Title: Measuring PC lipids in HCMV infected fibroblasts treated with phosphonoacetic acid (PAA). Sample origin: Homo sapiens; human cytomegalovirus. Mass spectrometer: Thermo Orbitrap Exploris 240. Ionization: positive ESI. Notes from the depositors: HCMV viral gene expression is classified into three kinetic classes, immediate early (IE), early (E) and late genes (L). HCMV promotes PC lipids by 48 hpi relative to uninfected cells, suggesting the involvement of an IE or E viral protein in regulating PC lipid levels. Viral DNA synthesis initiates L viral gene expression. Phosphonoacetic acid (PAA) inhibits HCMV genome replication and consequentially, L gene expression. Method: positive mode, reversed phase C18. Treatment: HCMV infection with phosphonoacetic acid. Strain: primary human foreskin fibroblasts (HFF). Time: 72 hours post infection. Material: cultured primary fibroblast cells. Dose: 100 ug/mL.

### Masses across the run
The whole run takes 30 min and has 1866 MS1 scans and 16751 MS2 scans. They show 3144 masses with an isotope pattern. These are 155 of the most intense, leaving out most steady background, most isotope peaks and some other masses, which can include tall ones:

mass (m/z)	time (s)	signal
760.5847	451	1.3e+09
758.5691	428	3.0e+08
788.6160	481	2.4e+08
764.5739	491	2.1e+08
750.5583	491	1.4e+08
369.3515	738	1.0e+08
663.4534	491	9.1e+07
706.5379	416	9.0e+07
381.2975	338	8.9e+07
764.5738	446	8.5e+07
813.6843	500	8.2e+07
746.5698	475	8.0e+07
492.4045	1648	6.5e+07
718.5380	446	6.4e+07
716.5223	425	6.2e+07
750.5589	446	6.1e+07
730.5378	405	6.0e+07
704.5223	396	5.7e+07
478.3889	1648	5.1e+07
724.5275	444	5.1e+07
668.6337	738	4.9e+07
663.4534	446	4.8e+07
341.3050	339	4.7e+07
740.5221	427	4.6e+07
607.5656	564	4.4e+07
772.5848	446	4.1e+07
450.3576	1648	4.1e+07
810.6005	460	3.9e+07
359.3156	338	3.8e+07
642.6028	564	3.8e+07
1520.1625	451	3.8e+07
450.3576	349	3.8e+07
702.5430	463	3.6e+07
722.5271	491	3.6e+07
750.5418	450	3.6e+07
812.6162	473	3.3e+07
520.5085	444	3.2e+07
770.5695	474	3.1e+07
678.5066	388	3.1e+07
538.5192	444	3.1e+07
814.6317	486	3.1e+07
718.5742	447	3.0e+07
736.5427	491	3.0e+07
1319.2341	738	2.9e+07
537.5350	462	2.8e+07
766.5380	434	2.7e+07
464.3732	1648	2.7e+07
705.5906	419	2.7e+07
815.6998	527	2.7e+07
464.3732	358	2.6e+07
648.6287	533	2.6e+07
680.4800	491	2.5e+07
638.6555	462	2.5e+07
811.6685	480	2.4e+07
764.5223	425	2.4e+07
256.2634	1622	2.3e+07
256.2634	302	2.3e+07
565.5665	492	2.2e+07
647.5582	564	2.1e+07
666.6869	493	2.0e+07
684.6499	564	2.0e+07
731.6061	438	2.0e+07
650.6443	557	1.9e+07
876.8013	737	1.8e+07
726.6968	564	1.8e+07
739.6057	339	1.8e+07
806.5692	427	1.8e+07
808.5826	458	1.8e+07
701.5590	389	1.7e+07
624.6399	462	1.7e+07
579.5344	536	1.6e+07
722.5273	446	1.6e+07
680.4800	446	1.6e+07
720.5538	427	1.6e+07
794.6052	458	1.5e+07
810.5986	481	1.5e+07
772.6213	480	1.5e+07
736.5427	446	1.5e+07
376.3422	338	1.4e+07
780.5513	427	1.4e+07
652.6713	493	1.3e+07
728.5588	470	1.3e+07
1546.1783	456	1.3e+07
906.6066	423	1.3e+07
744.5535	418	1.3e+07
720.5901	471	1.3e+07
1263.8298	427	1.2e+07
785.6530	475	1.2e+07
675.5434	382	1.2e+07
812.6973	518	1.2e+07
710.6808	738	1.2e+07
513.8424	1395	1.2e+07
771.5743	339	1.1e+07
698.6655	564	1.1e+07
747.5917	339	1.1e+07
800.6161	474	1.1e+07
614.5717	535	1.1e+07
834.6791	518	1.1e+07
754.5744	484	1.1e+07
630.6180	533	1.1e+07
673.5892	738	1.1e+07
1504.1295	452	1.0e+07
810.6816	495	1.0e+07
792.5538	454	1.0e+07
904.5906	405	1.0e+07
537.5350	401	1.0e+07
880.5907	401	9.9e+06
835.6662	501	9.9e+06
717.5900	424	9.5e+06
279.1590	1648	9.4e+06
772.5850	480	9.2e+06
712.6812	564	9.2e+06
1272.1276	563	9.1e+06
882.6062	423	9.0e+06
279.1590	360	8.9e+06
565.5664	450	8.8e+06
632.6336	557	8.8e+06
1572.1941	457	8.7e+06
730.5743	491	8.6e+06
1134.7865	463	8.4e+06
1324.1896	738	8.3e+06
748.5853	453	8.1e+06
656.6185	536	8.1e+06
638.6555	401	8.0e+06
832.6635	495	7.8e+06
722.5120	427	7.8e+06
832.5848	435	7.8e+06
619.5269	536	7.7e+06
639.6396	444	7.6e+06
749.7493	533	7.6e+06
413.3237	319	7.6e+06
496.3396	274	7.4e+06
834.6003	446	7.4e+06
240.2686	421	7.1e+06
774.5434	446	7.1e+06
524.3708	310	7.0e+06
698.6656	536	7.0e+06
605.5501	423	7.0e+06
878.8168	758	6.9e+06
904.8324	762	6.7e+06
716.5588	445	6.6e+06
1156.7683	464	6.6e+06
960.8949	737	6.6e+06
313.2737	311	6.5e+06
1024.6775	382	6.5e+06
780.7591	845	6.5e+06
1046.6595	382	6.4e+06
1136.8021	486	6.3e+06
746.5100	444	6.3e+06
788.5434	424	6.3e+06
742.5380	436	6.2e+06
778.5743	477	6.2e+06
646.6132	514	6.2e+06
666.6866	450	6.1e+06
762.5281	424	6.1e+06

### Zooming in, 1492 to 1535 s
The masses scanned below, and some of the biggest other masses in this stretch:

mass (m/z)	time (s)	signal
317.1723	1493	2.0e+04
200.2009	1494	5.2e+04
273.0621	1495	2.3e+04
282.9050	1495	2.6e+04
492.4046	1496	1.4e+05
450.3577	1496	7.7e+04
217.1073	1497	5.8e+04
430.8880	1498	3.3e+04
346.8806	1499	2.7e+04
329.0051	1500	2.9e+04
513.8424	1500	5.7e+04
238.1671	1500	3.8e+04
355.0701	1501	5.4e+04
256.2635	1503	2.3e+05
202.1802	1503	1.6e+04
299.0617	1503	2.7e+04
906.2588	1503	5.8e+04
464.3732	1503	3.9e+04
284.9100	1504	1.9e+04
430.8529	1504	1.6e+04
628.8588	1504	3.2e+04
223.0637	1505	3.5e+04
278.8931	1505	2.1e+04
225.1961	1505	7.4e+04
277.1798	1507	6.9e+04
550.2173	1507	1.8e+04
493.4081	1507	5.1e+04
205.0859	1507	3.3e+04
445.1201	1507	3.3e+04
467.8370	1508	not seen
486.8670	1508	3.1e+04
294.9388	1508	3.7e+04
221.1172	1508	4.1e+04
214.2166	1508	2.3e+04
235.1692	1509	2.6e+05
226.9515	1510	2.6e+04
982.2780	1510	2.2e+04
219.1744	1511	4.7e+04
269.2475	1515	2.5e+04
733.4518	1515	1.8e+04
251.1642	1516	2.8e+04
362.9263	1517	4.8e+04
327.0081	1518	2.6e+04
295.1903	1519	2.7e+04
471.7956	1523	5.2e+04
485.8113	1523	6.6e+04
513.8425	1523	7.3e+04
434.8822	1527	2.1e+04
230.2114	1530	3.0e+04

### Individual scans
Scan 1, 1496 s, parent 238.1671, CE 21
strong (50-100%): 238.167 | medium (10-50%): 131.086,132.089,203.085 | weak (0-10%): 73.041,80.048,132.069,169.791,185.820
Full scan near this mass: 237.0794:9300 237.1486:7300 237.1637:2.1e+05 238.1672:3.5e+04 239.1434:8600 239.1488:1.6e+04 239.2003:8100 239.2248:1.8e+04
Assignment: Composition C18H21+; not identified further. The selected precursor is its M+1 isotope peak.

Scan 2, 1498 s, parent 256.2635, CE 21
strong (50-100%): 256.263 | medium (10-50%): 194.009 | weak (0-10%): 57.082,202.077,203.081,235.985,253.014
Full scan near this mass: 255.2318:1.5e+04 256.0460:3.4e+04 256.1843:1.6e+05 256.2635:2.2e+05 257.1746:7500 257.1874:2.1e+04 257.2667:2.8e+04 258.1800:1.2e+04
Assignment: Best ion formula, uncertain: C16H34NO+. This ion alone may not settle the call.

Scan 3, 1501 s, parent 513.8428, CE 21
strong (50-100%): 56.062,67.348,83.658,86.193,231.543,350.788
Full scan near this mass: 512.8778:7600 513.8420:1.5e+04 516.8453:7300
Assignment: Likely inorganic or metal-containing ion. A better scan would help confirm this. Confidence 0.78.

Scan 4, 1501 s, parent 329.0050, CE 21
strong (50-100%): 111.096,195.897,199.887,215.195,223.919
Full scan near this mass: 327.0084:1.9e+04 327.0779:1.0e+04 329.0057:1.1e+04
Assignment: Likely inorganic or metal-containing ion. Confidence 0.65.

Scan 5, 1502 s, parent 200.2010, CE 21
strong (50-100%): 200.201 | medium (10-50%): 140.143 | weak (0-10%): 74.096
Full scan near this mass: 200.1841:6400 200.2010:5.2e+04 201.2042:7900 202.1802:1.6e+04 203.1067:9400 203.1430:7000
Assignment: Likely formula C12H25NO ([M+H]+, ion C12H26NO+). Confidence 0.71.
Assigned peaks: 74.096 C4H12N+; 140.143 C9H18N+; 200.201 C12H26NO+ precursor

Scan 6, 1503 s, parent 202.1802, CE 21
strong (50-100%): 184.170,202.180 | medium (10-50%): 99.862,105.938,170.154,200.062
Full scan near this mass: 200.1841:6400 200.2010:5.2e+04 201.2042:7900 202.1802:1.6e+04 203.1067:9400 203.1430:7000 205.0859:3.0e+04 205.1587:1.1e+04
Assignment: Likely formula C11H23NO2 ([M+H]+, ion C11H24NO2+). Confidence 0.71.
Assigned peaks: 170.154 C10H20NO+; 184.170 C11H22NO+; 202.180 C11H24NO2+ precursor
Ranked candidates for C11H23NO2 [M+H]+: 33% 11-aminoundecanoicacid, NCCCCCCCCCCC(=O)O; 67% not listed

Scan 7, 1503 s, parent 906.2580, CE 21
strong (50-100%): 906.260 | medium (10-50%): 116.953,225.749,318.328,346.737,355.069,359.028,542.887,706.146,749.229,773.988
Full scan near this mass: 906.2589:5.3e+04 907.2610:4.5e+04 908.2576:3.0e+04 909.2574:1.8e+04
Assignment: Likely siloxane background ion. A better scan would help confirm this. Confidence 0.93.

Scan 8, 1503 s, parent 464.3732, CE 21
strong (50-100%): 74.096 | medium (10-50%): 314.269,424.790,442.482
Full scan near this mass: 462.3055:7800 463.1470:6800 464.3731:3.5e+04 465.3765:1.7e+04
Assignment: Best ion formula, uncertain: C28H50NO4+. Confidence 0.62.
Assigned peaks: 74.096 C4H12N+; 314.269 C18H36NO3+

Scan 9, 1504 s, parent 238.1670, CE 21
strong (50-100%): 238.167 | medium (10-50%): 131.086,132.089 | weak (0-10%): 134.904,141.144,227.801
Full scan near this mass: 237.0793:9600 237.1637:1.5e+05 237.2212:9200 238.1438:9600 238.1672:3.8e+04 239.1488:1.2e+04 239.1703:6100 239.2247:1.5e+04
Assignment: Composition C18H21+; not identified further. The selected precursor is its M+1 isotope peak.

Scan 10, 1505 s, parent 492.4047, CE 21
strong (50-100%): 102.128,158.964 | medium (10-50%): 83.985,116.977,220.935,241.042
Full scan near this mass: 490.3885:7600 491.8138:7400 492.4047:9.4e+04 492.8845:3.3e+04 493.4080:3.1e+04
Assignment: Best ion formula, uncertain: C30H54NO4+.

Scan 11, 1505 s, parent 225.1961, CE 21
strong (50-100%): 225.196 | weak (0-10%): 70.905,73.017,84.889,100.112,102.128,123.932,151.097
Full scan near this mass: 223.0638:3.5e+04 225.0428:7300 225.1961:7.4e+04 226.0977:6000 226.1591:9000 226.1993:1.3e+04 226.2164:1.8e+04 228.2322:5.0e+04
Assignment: [M+H]+ of C13H24N2O; best candidate, uncertain: Dicyclohexylurea, O=C(NC1CCCCC1)NC1CCCCC1. Confidence 0.53.
Assigned peaks: 100.112 C6H14N+; 102.128 C6H16N+; 225.196 C13H25N2O+ precursor
Ranked candidates for C13H24N2O [M+H]+: 53% Dicyclohexylurea, O=C(NC1CCCCC1)NC1CCCCC1; 47% not listed

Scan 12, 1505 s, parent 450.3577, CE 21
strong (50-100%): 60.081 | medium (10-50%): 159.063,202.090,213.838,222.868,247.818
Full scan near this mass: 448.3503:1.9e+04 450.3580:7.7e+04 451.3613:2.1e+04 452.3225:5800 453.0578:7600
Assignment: Best ion formula, uncertain: C27H48NO4+. Some main peaks are unassigned, so the spectrum may be mixed.

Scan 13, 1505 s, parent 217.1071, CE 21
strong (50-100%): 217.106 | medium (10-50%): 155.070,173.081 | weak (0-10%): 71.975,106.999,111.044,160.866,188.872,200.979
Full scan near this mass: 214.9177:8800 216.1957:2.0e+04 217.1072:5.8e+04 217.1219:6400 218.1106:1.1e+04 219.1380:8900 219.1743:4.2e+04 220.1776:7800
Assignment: Best ion formula, uncertain: C10H17O5+. A better scan would help confirm this. Confidence 0.82.
Assigned peaks: 111.044 C6H7O2+; 155.070 C8H11O3+; 173.081 C8H13O4+; 217.106 C10H17O5+ precursor
Ranked candidates for C10H16O5 [M+H]+: 10% Lactone G (AA-DEG), O=C1CCCCC(=O)OCCOCCO1; 90% not listed

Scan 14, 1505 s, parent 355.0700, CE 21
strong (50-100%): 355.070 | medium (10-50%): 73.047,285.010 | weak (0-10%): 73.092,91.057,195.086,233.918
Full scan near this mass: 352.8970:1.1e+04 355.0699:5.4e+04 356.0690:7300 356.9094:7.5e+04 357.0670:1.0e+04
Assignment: Likely siloxane background ion. Confidence 0.95.

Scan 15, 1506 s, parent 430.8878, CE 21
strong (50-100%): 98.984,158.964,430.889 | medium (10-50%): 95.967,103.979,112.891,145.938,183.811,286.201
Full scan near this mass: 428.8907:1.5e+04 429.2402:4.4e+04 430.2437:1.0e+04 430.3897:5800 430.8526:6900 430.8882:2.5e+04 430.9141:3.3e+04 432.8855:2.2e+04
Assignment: Likely inorganic or metal-containing ion. Confidence 0.65. The spectrum may be mixed.

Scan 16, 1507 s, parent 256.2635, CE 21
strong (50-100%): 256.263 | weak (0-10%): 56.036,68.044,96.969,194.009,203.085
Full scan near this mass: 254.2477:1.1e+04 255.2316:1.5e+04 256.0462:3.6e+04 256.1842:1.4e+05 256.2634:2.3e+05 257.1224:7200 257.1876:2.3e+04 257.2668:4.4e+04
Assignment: Best ion formula, uncertain: C16H34NO+.

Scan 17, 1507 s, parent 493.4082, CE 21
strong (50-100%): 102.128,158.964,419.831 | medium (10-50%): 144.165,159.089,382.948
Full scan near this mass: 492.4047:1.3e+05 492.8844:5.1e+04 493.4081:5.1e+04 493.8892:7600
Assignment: Best ion formula, uncertain: C30H54NO4+. The selected precursor is its M+1 isotope peak. The spectrum may be mixed.

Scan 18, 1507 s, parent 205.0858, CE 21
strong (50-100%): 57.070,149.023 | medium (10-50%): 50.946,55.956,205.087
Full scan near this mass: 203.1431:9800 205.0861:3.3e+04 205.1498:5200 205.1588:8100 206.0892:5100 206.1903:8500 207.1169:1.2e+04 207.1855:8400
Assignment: Composition C12H13O3+; not identified further. Confidence 1.00.
Assigned peaks: 57.070 C4H9+; 149.023 C8H5O3+; 205.087 C12H13O3+ precursor

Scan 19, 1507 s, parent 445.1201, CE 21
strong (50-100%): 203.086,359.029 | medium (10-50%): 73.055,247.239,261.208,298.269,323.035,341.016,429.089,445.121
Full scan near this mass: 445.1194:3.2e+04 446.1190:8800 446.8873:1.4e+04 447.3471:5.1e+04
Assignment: Likely siloxane background ion. Confidence 0.95.

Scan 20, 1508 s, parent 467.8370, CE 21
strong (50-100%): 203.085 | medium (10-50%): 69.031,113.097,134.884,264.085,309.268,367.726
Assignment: Likely inorganic or metal-containing ion. A better scan would help confirm this. Confidence 0.78.

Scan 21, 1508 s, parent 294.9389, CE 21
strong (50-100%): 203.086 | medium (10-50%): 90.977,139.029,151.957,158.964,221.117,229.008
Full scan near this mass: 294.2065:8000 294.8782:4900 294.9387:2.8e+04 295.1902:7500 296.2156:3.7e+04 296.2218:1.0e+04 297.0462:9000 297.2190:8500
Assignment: Likely salt cluster ion. Confidence 0.96.

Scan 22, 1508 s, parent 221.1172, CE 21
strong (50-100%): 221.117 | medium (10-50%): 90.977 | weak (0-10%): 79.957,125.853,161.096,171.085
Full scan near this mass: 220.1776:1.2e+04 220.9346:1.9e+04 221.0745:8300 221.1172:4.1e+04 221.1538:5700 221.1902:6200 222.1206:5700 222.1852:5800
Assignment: Best ion formula, uncertain: C13H17O3+. Possibly formed in the source.

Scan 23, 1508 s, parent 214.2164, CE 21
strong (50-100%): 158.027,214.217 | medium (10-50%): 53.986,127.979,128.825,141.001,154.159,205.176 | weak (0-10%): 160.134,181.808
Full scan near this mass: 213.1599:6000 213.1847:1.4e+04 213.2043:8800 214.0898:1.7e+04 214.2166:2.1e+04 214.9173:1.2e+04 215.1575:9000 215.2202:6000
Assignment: Best ion formula, uncertain: C13H28NO+.

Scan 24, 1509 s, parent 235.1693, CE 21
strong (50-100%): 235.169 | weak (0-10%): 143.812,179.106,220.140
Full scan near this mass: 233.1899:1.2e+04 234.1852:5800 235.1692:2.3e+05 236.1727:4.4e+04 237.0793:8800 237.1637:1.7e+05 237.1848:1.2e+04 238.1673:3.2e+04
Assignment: Best ion formula, uncertain: C15H23O2+.

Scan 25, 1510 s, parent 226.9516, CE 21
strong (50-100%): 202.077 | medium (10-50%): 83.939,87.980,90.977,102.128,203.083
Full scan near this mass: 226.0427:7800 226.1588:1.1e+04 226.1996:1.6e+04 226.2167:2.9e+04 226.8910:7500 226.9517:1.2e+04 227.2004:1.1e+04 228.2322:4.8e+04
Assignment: Likely salt cluster ion. Confidence 0.97. The spectrum may be mixed.

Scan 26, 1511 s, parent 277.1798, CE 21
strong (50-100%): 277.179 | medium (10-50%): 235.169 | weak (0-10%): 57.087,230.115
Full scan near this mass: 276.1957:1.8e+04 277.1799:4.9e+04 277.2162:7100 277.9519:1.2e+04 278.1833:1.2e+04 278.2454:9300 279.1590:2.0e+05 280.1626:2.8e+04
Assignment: Best ion formula, uncertain: C17H25O3+. Confidence 0.89.
Assigned peaks: 235.169 C15H23O2+; 277.179 C17H25O3+ precursor

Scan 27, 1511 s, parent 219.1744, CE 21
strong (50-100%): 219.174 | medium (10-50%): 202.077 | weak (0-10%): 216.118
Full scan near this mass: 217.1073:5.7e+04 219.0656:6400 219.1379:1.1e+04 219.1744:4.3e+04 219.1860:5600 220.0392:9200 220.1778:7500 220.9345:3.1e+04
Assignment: Best ion formula, uncertain: C15H23O+. A better scan would help confirm this.

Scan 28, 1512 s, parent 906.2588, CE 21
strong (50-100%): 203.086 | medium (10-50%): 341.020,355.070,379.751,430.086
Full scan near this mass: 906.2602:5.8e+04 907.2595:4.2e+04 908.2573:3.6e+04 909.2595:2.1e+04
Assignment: Likely siloxane background ion. A better scan would help confirm this. Confidence 0.93.

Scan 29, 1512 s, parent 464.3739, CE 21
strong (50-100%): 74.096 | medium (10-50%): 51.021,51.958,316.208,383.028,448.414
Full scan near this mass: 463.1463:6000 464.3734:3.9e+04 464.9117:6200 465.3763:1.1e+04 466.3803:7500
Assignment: Composition C28H50NO4+; not identified further. A better scan would help confirm this. Some main peaks are unassigned, so the spectrum may be mixed.

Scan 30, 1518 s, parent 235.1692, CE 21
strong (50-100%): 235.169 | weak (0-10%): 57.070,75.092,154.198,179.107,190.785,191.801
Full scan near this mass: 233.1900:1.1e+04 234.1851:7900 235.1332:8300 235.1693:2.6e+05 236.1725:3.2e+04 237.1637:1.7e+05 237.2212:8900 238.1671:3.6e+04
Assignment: Best ion formula, uncertain: C15H23O2+.

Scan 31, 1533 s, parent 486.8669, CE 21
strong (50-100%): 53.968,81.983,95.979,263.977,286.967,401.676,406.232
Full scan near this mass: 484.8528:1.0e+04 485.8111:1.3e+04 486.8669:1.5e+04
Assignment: Likely inorganic or metal-containing ion. Confidence 0.65.

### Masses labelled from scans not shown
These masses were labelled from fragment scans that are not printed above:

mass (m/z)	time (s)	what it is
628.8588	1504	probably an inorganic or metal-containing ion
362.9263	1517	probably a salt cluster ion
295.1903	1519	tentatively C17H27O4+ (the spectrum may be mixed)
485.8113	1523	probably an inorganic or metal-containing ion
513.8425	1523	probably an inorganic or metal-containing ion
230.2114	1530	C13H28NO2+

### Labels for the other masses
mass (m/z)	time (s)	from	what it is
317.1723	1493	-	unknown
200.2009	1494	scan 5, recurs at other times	probably C12H25NO [M+H]+ (perhaps background, or a peak's tail)
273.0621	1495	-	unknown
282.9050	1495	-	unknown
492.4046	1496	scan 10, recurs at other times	tentatively C30H54NO4+ (perhaps background, or a peak's tail)
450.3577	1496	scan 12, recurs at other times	tentatively C27H48NO4+ (the spectrum may be mixed) (perhaps background, or a peak's tail)
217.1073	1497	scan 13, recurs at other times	tentatively C10H17O5+ (perhaps background, or a peak's tail)
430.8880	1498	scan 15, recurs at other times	probably an inorganic or metal-containing ion (perhaps background, or a peak's tail)
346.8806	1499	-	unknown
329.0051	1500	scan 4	probably an inorganic or metal-containing ion
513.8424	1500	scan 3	probably an inorganic or metal-containing ion
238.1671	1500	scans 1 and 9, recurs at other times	perhaps an isotope peak of C18H21+ (perhaps background, or a peak's tail)
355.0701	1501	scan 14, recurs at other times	probably a siloxane background ion (perhaps background, or a peak's tail)
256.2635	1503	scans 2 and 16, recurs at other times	tentatively C16H34NO+ (perhaps background, or a peak's tail)
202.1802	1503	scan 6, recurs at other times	probably C11H23NO2 [M+H]+ (perhaps background, or a peak's tail)
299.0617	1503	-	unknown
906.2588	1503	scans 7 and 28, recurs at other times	probably a siloxane background ion (perhaps background, or a peak's tail)
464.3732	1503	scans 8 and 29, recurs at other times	tentatively C28H50NO4+ (perhaps background, or a peak's tail)
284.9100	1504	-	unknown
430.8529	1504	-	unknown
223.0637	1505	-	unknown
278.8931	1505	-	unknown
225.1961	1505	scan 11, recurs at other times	tentatively Dicyclohexylurea, C13H24N2O [M+H]+, usually a lab contaminant (perhaps background, or a peak's tail)
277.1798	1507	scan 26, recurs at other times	tentatively C17H25O3+ (perhaps background, or a peak's tail)
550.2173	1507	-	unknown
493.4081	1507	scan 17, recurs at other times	perhaps an isotope peak of C30H54NO4+ (perhaps background, or a peak's tail)
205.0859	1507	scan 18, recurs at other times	C12H13O3+ (perhaps background, or a peak's tail)
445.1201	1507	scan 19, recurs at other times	probably a siloxane background ion (perhaps background, or a peak's tail)
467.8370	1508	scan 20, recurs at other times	probably an inorganic or metal-containing ion (not in the survey scan, so doubtful) (perhaps background, or a peak's tail)
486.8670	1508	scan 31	probably an inorganic or metal-containing ion
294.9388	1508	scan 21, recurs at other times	probably a salt cluster ion (perhaps background, or a peak's tail)
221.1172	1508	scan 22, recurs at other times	tentatively C13H17O3+ (perhaps background, or a peak's tail)
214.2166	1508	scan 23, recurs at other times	tentatively C13H28NO+ (perhaps background, or a peak's tail)
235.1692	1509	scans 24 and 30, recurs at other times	tentatively C15H23O2+ (perhaps background, or a peak's tail)
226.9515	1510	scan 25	probably a salt cluster ion
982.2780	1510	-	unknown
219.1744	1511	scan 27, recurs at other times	tentatively C15H23O+ (perhaps background, or a peak's tail)
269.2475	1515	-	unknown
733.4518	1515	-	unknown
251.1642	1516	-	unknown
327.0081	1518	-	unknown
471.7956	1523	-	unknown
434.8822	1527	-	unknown